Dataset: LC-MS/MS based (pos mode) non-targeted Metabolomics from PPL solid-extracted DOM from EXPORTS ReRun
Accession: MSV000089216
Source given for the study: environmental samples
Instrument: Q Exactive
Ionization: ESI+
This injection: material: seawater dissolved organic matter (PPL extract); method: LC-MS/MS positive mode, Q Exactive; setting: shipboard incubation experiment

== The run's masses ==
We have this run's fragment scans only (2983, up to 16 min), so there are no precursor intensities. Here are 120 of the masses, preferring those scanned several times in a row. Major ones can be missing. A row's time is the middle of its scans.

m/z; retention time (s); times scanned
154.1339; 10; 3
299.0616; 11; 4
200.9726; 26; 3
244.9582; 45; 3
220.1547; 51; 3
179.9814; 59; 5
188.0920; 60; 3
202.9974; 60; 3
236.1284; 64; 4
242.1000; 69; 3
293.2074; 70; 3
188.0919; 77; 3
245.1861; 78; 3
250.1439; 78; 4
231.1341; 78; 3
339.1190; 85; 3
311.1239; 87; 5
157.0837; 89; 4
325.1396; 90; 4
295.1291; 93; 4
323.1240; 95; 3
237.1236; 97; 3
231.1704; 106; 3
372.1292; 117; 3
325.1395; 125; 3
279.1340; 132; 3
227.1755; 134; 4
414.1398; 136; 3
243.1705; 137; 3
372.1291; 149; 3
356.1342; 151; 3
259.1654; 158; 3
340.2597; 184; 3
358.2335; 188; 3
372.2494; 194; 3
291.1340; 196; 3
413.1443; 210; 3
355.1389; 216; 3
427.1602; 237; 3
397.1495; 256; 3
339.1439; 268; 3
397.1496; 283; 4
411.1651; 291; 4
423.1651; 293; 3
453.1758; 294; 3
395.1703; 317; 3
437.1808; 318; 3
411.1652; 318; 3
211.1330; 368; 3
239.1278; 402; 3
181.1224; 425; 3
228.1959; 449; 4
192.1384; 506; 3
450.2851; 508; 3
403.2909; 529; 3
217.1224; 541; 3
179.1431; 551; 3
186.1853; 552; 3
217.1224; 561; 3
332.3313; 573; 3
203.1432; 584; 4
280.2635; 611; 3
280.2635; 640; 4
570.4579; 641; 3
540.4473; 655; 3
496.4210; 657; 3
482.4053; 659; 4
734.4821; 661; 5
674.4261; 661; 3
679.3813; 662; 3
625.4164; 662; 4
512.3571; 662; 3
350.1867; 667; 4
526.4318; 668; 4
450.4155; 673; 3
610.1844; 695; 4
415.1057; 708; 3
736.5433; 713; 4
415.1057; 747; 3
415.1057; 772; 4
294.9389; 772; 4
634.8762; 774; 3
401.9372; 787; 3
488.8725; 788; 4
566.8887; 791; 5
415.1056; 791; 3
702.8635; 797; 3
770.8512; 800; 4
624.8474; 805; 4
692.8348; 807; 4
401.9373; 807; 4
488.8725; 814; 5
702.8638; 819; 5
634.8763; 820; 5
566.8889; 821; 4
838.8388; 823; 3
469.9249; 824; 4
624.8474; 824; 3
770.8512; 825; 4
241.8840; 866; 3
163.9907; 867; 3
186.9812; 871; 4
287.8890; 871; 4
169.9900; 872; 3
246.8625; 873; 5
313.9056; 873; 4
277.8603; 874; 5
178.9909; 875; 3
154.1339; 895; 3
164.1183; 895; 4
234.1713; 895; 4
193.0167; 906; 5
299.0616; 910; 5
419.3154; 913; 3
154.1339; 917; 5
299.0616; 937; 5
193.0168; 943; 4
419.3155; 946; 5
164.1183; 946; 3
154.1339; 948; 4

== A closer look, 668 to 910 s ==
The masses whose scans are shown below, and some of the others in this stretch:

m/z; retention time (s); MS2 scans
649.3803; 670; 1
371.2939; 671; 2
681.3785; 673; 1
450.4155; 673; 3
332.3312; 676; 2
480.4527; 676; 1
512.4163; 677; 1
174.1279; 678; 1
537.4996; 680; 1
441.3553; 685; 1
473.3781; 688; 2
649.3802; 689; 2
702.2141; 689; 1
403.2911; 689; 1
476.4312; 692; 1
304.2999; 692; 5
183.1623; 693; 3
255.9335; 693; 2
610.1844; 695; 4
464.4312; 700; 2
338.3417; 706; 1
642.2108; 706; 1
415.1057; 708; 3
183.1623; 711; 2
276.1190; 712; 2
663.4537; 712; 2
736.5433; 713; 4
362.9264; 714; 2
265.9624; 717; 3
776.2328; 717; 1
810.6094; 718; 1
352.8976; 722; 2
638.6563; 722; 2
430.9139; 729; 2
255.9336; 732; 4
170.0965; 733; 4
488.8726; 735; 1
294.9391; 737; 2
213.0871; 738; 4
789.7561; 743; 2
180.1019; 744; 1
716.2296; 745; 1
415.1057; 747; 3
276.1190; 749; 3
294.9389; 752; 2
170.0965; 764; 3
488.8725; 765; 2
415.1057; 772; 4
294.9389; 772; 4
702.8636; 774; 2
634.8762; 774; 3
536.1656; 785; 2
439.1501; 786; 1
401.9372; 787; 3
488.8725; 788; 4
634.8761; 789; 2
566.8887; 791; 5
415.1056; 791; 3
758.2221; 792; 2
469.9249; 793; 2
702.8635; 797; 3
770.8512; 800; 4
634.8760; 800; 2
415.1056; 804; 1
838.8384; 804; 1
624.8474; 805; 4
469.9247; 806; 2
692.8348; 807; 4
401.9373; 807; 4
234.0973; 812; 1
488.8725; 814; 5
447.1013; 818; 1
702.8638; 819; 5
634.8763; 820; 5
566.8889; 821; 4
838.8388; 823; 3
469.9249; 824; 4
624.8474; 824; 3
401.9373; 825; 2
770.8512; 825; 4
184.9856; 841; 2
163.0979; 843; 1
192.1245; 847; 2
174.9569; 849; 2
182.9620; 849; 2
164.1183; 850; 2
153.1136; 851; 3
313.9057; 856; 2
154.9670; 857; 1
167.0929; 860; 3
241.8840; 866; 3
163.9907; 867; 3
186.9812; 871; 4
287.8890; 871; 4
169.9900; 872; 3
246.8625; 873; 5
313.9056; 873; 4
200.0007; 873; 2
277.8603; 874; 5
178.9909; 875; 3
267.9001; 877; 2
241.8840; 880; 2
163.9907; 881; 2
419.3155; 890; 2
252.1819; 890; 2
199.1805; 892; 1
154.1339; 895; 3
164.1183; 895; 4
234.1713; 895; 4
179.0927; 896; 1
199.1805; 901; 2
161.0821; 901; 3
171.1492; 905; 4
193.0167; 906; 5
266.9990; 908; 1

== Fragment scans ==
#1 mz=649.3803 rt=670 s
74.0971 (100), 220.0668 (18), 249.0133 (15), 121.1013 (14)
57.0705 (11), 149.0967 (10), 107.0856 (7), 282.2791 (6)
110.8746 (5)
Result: Small ions: 149.0967 C10H13O+, 121.1013 C9H13+, 107.0856 C8H11+, 74.0971 C4H12N+. No confident formula. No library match.

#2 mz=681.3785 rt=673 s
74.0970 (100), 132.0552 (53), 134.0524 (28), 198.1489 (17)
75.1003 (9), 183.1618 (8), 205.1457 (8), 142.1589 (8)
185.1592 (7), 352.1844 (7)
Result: Small ions: 142.1589 C9H20N+, 74.0970 C4H12N+. No confident formula. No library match.

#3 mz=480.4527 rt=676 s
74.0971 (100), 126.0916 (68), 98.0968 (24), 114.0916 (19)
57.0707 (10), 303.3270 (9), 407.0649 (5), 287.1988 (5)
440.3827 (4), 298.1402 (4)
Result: Small ions: 126.0916 C7H12NO+, 114.0916 C6H12NO+, 98.0968 C6H12N+. No confident formula. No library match.

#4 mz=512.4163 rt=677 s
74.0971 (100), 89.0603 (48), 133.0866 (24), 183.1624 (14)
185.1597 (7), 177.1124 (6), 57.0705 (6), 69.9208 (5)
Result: Best ion formula, uncertain: C26H58NO8+. Class: Organooxygen compounds.
Peak formulas, by exact mass:
- 177.1124: C8H17O4+
- 133.0866: C6H13O3+
- 89.0603: C4H9O2+
- 57.0705: C4H9+

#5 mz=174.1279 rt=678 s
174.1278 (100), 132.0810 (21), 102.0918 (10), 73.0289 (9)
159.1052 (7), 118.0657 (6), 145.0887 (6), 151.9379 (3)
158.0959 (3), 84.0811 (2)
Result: Likely 2,2,4-Trimethyl-1,2-dihydroquinoline, CC1=CC(C)(C)Nc2ccccc21 (C12H15N, [M+H]+).
Peak formulas, by exact mass:
- 174.1278: C12H16N+ (precursor)
- 159.1052: C11H13N+•
- 158.0959: C11H12N+ (CH4 lost)
- 145.0887: C10H11N+•
- 132.0810: C9H10N+ (C3H6 lost)
- 118.0657: C8H8N+ (C4H8 lost)
- 84.0811: C5H10N+ (C7H6 lost)
Candidates for C12H15N [M+H]+, with the chance of each:
- 2,2,4-Trimethyl-1,2-dihydroquinoline, CC1=CC(C)(C)Nc2ccccc21: 75%
- not listed: 25%

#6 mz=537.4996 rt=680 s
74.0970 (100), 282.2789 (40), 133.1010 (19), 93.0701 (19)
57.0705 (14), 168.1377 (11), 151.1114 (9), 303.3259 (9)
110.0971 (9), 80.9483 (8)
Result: Small ions: 110.0971 C7H12N+, 93.0701 C7H9+, 74.0970 C4H12N+. No confident formula. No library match.

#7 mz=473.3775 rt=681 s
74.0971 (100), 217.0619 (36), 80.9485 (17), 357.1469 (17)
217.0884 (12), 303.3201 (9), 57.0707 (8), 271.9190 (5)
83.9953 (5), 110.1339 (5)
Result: Small ions: 74.0971 C4H12N+. Tentative formulas, best first: C26H53N2O3S+, score 0.14. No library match.

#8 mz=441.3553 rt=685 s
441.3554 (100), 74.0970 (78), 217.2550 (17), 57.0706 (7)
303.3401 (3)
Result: The ion is C24H50NaO5+. This ion alone may not settle the call.

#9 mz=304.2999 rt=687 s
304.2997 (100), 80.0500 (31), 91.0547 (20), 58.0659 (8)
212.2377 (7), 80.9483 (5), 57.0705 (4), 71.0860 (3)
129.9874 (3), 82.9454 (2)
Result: Likely Benzododecinium, CCCCCCCCCCCC[N+](C)(C)Cc1ccccc1 or a close isomer (C21H38N, [M]+).
Peak formulas, by exact mass:
- 304.2997: C21H38N+ (precursor)
- 212.2377: C14H30N+ (C7H8 lost)
- 91.0547: C7H7+
- 80.0500: C5H6N+
- 71.0860: C5H11+
- 58.0659: C3H8N+
- 57.0705: C4H9+

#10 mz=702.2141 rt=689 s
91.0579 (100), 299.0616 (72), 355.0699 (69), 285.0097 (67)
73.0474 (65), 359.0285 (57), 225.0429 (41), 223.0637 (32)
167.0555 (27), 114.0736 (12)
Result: Likely siloxane background ion.

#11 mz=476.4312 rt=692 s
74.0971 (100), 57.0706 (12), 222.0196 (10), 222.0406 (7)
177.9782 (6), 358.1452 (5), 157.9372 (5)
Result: Best ion formula, uncertain: C27H58NO5+. A better scan would help confirm this.
Peak formulas, by exact mass:
- 57.0706: C4H9+

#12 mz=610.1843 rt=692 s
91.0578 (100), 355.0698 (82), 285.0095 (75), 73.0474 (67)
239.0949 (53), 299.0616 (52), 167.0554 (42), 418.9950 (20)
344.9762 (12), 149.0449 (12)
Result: Likely siloxane background ion.

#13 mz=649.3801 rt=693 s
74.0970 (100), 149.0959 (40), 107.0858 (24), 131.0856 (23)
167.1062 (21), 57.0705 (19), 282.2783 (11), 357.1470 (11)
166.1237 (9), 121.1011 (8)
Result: Small ions: 131.0856 C10H11+, 121.1011 C9H13+, 107.0858 C8H11+, 74.0970 C4H12N+. No confident formula. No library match.

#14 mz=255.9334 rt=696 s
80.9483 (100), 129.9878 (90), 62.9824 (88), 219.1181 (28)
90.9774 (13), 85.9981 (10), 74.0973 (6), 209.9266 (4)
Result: Likely inorganic or metal-containing ion.

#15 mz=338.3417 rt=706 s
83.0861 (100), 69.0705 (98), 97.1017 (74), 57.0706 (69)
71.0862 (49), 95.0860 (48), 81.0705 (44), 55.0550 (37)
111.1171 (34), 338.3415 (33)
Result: C22H44NO+; most likely C22H43NO as [M+H]+. No structure assigned.
Peak formulas, by exact mass:
- 338.3415: C22H44NO+ (precursor)
- 111.1171: C8H15+
- 97.1017: C7H13+
- 95.0860: C7H11+
- 83.0861: C6H11+
- 81.0705: C6H9+
- 71.0862: C5H11+
- 69.0705: C5H9+
- 57.0706: C4H9+
- 55.0550: C4H7+

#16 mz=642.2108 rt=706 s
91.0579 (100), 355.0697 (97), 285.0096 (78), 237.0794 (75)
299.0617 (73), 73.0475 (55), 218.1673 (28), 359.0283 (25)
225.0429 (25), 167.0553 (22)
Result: Likely siloxane background ion.

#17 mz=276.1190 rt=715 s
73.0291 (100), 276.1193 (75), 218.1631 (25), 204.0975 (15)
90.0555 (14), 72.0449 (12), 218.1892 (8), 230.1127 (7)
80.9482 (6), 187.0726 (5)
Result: The ion is C10H18N3O6+.
Peak formulas, by exact mass:
- 276.1193: C10H18N3O6+ (precursor)
- 204.0975: C7H14N3O4+ (C3H4O2 lost)
- 187.0726: C7H11N2O4+ (C3H7NO2 lost)
- 90.0555: C3H8NO2+ (C7H10N2O4 lost)
- 73.0291: C3H5O2+
- 72.0449: C3H6NO+

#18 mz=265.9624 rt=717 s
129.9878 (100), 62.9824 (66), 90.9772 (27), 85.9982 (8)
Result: Likely inorganic or metal-containing ion.

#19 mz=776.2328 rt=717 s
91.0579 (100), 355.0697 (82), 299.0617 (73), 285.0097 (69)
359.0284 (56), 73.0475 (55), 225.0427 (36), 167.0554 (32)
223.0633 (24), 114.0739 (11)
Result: Likely siloxane background ion.

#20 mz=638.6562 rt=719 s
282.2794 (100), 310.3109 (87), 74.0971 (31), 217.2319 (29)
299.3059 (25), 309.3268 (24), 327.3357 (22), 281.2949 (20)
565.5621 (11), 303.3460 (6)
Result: Small ions: 74.0971 C4H12N+. Tentative formulas, best first: C40H84N3O2+, score 0.47. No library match.

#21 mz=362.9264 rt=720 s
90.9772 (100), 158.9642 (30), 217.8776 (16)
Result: Likely salt cluster ion.

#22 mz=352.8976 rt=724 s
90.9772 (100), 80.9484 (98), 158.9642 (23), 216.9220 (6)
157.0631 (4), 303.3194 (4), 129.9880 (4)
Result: Likely inorganic or metal-containing ion.

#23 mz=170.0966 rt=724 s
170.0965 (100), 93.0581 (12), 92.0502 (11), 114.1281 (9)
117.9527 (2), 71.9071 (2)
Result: The ion is C12H12N+. Class: Benzene and substituted derivatives.
Peak formulas, by exact mass:
- 170.0965: C12H12N+ (precursor)
- 93.0581: C6H7N+•
- 92.0502: C6H6N+ (C6H6 lost)

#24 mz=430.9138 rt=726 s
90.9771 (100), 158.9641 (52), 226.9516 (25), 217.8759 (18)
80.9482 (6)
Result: Likely salt cluster ion.

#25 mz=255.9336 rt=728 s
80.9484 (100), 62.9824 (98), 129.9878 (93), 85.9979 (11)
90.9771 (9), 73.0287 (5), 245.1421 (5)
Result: Likely inorganic or metal-containing ion.

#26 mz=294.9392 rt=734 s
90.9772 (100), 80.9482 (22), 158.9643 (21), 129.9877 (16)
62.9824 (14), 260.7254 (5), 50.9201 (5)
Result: Likely salt cluster ion.

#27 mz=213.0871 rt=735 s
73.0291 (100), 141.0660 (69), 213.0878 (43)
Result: C9H13N2O4+; most likely C9H12N2O4 as [M+H]+. No structure assigned.
Peak formulas, by exact mass:
- 213.0878: C9H13N2O4+ (precursor)
- 141.0660: C6H9N2O2+ (C3H4O2 lost)
- 73.0291: C3H5O2+ (C6H8N2O2 lost)

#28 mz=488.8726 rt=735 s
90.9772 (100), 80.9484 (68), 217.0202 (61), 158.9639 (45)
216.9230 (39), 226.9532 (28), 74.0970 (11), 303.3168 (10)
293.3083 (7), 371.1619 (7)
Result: Likely inorganic or metal-containing ion.

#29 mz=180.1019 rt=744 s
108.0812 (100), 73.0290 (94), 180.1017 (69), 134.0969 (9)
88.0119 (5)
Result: The ion is C10H14NO2+.
Peak formulas, by exact mass:
- 180.1017: C10H14NO2+ (precursor)
- 134.0969: C9H12N+ (CH2O2 lost)
- 108.0812: C7H10N+ (C3H4O2 lost)
- 73.0290: C3H5O2+ (C7H9N lost)
Candidates for C10H13NO2 [M+H]+, with the chance of each:
- 3-hydroxy-N-(4-methylphenyl)propanamide, Cc1ccc(NC(=O)CCO)cc1: 7%
- 5-(3-hydroxypropionyl)-2,3-dihydro-1H-pyrrolizine, O=C(CCO)c1ccc2n1CCC2: 3%
- not listed: 90%

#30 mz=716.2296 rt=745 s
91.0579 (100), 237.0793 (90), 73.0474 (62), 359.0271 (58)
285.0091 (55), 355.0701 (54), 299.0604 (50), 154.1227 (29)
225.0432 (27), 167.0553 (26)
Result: Likely siloxane background ion.

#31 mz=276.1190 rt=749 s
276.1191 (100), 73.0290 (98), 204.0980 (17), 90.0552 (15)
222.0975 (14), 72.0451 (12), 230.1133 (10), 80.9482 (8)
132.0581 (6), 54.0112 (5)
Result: The ion is C10H18N3O6+.
Peak formulas, by exact mass:
- 276.1191: C10H18N3O6+ (precursor)
- 230.1133: C9H16N3O4+ (CH2O2 lost)
- 222.0975: C8H16NO6+ (C2H2N2 lost)
- 204.0980: C7H14N3O4+ (C3H4O2 lost)
- 90.0552: C3H8NO2+ (C7H10N2O4 lost)
- 73.0290: C3H5O2+
- 72.0451: C3H6NO+

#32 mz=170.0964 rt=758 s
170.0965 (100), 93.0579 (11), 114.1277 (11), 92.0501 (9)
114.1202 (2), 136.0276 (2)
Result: The ion is C12H12N+.
Peak formulas, by exact mass:
- 170.0965: C12H12N+ (precursor)
- 93.0579: C6H7N+•
- 92.0501: C6H6N+ (C6H6 lost)

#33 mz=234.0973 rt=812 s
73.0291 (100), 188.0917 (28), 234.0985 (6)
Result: C9H16NO6+; most likely C9H15NO6 as [M+H]+. No structure assigned.
Peak formulas, by exact mass:
- 234.0985: C9H16NO6+ (precursor)
- 188.0917: C8H14NO4+ (CH2O2 lost)
- 73.0291: C3H5O2+ (C6H11NO4 lost)

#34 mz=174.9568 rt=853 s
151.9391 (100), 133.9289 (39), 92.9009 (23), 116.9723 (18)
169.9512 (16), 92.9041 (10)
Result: Likely inorganic or metal-containing ion.

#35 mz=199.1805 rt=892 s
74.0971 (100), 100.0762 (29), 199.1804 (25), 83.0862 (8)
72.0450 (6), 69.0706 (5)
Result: C11H23N2O+; most likely C11H22N2O as [M+H]+. No structure assigned. Class: Organic carbonic acids and derivatives.
Peak formulas, by exact mass:
- 199.1804: C11H23N2O+ (precursor)
- 100.0762: C5H10NO+ (C6H13N lost)
- 83.0862: C6H11+ (C5H12N2O lost)
- 74.0971: C4H12N+ (C7H11NO lost)
- 72.0450: C3H6NO+ (C8H17N lost)
- 69.0706: C5H9+ (C6H14N2O lost)
Candidates for C11H22N2O [M+H]+, with the chance of each:
- 3-cyclohexyl-1,1-diethylurea, CCN(CC)C(=O)NC1CCCCC1: 20%
- not listed: 80%

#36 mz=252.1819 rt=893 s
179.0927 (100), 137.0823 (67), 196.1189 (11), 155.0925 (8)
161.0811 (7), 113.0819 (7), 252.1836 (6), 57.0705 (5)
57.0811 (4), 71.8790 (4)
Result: C12H22N5O+; most likely C12H21N5O as [M+H]+. No structure assigned.
Peak formulas, by exact mass:
- 252.1836: C12H22N5O+ (precursor)
- 196.1189: C8H14N5O+ (C4H8 lost)
- 179.0927: C8H11N4O+ (C4H11N lost)
- 155.0925: C6H11N4O+ (C6H11N lost)
- 137.0823: C6H9N4+ (C6H13NO lost)
- 113.0819: C4H9N4+ (C8H13NO lost)
- 57.0705: C4H9+ (C8H13N5O lost)

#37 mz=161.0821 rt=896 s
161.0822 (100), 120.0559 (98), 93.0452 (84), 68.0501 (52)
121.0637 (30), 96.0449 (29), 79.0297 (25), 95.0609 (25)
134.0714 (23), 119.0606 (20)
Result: The ion is C8H9N4+.
Peak formulas, by exact mass:
- 161.0822: C8H9N4+ (precursor)
- 134.0714: C7H8N3+ (HCN lost)
- 121.0637: C6H7N3+•
- 120.0559: C6H6N3+ (C2H3N lost)
- 119.0606: C7H7N2+ (CH2N2 lost)
- 95.0609: C5H7N2+ (C3H2N2 lost)
- 93.0452: C5H5N2+ (C3H4N2 lost)
- 79.0297: C4H3N2+ (C4H6N2 lost)
- 68.0501: C4H6N+ (C4H3N3 lost)

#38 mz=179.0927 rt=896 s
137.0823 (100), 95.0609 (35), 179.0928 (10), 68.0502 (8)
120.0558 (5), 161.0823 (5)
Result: The ion is C8H11N4O+.
Peak formulas, by exact mass:
- 179.0928: C8H11N4O+ (precursor)
- 161.0823: C8H9N4+ (H2O lost)
- 137.0823: C6H9N4+ (C2H2O lost)
- 120.0558: C6H6N3+ (C2H5NO lost)
- 95.0609: C5H7N2+ (C3H4N2O lost)
- 68.0502: C4H6N+ (C4H5N3O lost)

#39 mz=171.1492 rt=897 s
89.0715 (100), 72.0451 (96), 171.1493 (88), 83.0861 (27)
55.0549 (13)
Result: C9H19N2O+; most likely C9H18N2O as [M+H]+. No structure assigned.
Peak formulas, by exact mass:
- 171.1493: C9H19N2O+ (precursor)
- 89.0715: C3H9N2O+ (C6H10 lost)
- 83.0861: C6H11+ (C3H8N2O lost)
- 72.0451: C3H6NO+ (C6H13N lost)
- 55.0549: C4H7+ (C5H12N2O lost)
Candidates for C9H18N2O [M+H]+, with the chance of each:
- 3-Cyclohexyl-1,1-dimethylurea, CN(C)C(=O)NC1CCCCC1: 19%
- not listed: 81%

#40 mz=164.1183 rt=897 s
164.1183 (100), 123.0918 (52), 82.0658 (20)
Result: The ion is C9H14N3+.
Peak formulas, by exact mass:
- 164.1183: C9H14N3+ (precursor)
- 123.0918: C7H11N2+ (C2H3N lost)
- 82.0658: C5H8N+ (C4H6N2 lost)

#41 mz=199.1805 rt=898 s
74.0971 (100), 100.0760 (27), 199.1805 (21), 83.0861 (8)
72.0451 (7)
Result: C11H23N2O+; most likely C11H22N2O as [M+H]+. No structure assigned.
Peak formulas, by exact mass:
- 199.1805: C11H23N2O+ (precursor)
- 100.0760: C5H10NO+ (C6H13N lost)
- 83.0861: C6H11+ (C5H12N2O lost)
- 74.0971: C4H12N+ (C7H11NO lost)
- 72.0451: C3H6NO+ (C8H17N lost)
Candidates for C11H22N2O [M+H]+, with the chance of each:
- 3-cyclohexyl-1,1-diethylurea, CCN(CC)C(=O)NC1CCCCC1: 20%
- not listed: 80%

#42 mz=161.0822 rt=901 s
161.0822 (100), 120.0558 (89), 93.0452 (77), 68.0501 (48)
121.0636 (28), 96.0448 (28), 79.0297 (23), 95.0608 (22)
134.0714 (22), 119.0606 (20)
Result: The ion is C8H9N4+.
Peak formulas, by exact mass:
- 161.0822: C8H9N4+ (precursor)
- 134.0714: C7H8N3+ (HCN lost)
- 121.0636: C6H7N3+•
- 120.0558: C6H6N3+ (C2H3N lost)
- 119.0606: C7H7N2+ (CH2N2 lost)
- 95.0608: C5H7N2+ (C3H2N2 lost)
- 93.0452: C5H5N2+ (C3H4N2 lost)
- 79.0297: C4H3N2+ (C4H6N2 lost)
- 68.0501: C4H6N+ (C4H3N3 lost)

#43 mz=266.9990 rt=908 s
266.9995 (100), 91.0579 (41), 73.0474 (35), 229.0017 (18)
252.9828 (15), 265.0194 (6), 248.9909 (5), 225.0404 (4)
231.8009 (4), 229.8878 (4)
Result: Likely metal adduct ion.

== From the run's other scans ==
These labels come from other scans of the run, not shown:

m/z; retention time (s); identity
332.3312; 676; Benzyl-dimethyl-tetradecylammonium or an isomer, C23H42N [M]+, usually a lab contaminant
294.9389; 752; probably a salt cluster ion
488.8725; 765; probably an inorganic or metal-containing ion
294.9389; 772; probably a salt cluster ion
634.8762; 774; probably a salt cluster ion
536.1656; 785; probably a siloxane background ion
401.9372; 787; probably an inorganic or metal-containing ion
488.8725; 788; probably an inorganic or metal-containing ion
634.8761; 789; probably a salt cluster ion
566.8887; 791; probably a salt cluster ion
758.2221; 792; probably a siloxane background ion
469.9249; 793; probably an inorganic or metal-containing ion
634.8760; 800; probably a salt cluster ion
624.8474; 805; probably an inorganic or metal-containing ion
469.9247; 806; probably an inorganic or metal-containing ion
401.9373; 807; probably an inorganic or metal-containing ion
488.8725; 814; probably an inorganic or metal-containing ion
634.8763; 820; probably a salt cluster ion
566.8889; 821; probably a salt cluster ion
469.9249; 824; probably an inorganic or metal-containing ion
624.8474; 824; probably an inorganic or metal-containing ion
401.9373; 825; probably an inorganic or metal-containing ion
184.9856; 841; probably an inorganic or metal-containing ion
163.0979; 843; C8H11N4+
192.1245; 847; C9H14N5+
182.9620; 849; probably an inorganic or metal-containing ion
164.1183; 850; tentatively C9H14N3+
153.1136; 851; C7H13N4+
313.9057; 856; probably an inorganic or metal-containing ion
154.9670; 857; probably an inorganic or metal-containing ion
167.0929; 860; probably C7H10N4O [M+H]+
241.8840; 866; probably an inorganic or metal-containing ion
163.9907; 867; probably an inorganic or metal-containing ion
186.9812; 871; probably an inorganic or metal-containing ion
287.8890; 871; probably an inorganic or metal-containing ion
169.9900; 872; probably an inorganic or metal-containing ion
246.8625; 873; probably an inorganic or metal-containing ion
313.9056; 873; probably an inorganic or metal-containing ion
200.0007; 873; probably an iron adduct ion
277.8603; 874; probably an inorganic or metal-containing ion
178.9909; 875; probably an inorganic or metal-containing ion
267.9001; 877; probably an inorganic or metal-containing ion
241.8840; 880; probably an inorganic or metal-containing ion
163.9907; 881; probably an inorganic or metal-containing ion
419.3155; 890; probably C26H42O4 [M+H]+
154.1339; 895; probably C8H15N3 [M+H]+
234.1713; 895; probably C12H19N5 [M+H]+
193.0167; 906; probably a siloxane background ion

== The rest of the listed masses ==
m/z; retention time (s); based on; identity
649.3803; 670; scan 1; unknown
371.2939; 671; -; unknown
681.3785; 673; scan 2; unknown
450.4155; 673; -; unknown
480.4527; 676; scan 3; unknown
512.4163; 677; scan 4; tentatively C26H58NO8+
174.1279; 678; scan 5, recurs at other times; likely 2,2,4-Trimethyl-1,2-dihydroquinoline, C12H15N [M+H]+, usually a lab contaminant (perhaps background, or a peak's tail)
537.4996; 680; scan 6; unknown
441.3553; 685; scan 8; probably C24H50NaO5+
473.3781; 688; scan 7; unknown
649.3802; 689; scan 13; unknown
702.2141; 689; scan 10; probably a siloxane background ion
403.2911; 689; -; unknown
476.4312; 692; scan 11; tentatively C27H58NO5+
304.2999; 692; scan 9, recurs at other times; likely Benzododecinium or an isomer, C21H38N [M]+, usually a lab contaminant (perhaps background, or a peak's tail)
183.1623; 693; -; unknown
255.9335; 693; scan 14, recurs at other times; probably an inorganic or metal-containing ion (perhaps background, or a peak's tail)
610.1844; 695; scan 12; probably a siloxane background ion
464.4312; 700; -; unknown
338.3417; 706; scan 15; probably C22H43NO [M+H]+
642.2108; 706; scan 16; probably a siloxane background ion
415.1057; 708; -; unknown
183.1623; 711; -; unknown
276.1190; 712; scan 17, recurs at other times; C10H18N3O6+ (perhaps background, or a peak's tail)
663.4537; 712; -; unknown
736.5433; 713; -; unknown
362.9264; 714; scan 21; probably a salt cluster ion
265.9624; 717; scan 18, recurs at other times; probably an inorganic or metal-containing ion (perhaps background, or a peak's tail)
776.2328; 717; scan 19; probably a siloxane background ion
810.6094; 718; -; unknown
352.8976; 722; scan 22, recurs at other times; probably an inorganic or metal-containing ion (perhaps background, or a peak's tail)
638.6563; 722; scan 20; unknown
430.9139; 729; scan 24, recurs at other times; probably a salt cluster ion (perhaps background, or a peak's tail)
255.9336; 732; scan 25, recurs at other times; probably an inorganic or metal-containing ion (perhaps background, or a peak's tail)
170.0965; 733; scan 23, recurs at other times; C12H12N+ (perhaps background, or a peak's tail)
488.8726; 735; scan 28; probably an inorganic or metal-containing ion
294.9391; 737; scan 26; probably a salt cluster ion
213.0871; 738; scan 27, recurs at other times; probably C9H12N2O4 [M+H]+ (perhaps background, or a peak's tail)
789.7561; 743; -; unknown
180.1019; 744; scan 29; C10H14NO2+
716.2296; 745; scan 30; probably a siloxane background ion
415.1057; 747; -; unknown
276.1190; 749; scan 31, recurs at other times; C10H18N3O6+ (perhaps background, or a peak's tail)
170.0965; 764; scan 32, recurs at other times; C12H12N+ (perhaps background, or a peak's tail)
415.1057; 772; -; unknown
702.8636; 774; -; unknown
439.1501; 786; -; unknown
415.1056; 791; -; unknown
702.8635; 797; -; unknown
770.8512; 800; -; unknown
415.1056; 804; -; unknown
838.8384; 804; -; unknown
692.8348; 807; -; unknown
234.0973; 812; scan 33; probably C9H15NO6 [M+H]+
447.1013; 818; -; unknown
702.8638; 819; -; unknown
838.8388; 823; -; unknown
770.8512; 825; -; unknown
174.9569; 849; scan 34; probably an inorganic or metal-containing ion
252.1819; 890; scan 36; probably C12H21N5O [M+H]+
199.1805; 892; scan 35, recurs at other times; probably C11H22N2O [M+H]+ (perhaps background, or a peak's tail)
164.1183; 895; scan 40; C9H14N3+
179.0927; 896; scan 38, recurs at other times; C8H11N4O+ (perhaps background, or a peak's tail)
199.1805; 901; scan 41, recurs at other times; probably C11H22N2O [M+H]+ (perhaps background, or a peak's tail)
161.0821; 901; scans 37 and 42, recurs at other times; C8H9N4+ (perhaps background, or a peak's tail)
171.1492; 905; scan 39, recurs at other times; probably C9H18N2O [M+H]+ (perhaps background, or a peak's tail)
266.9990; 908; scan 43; probably a metal adduct ion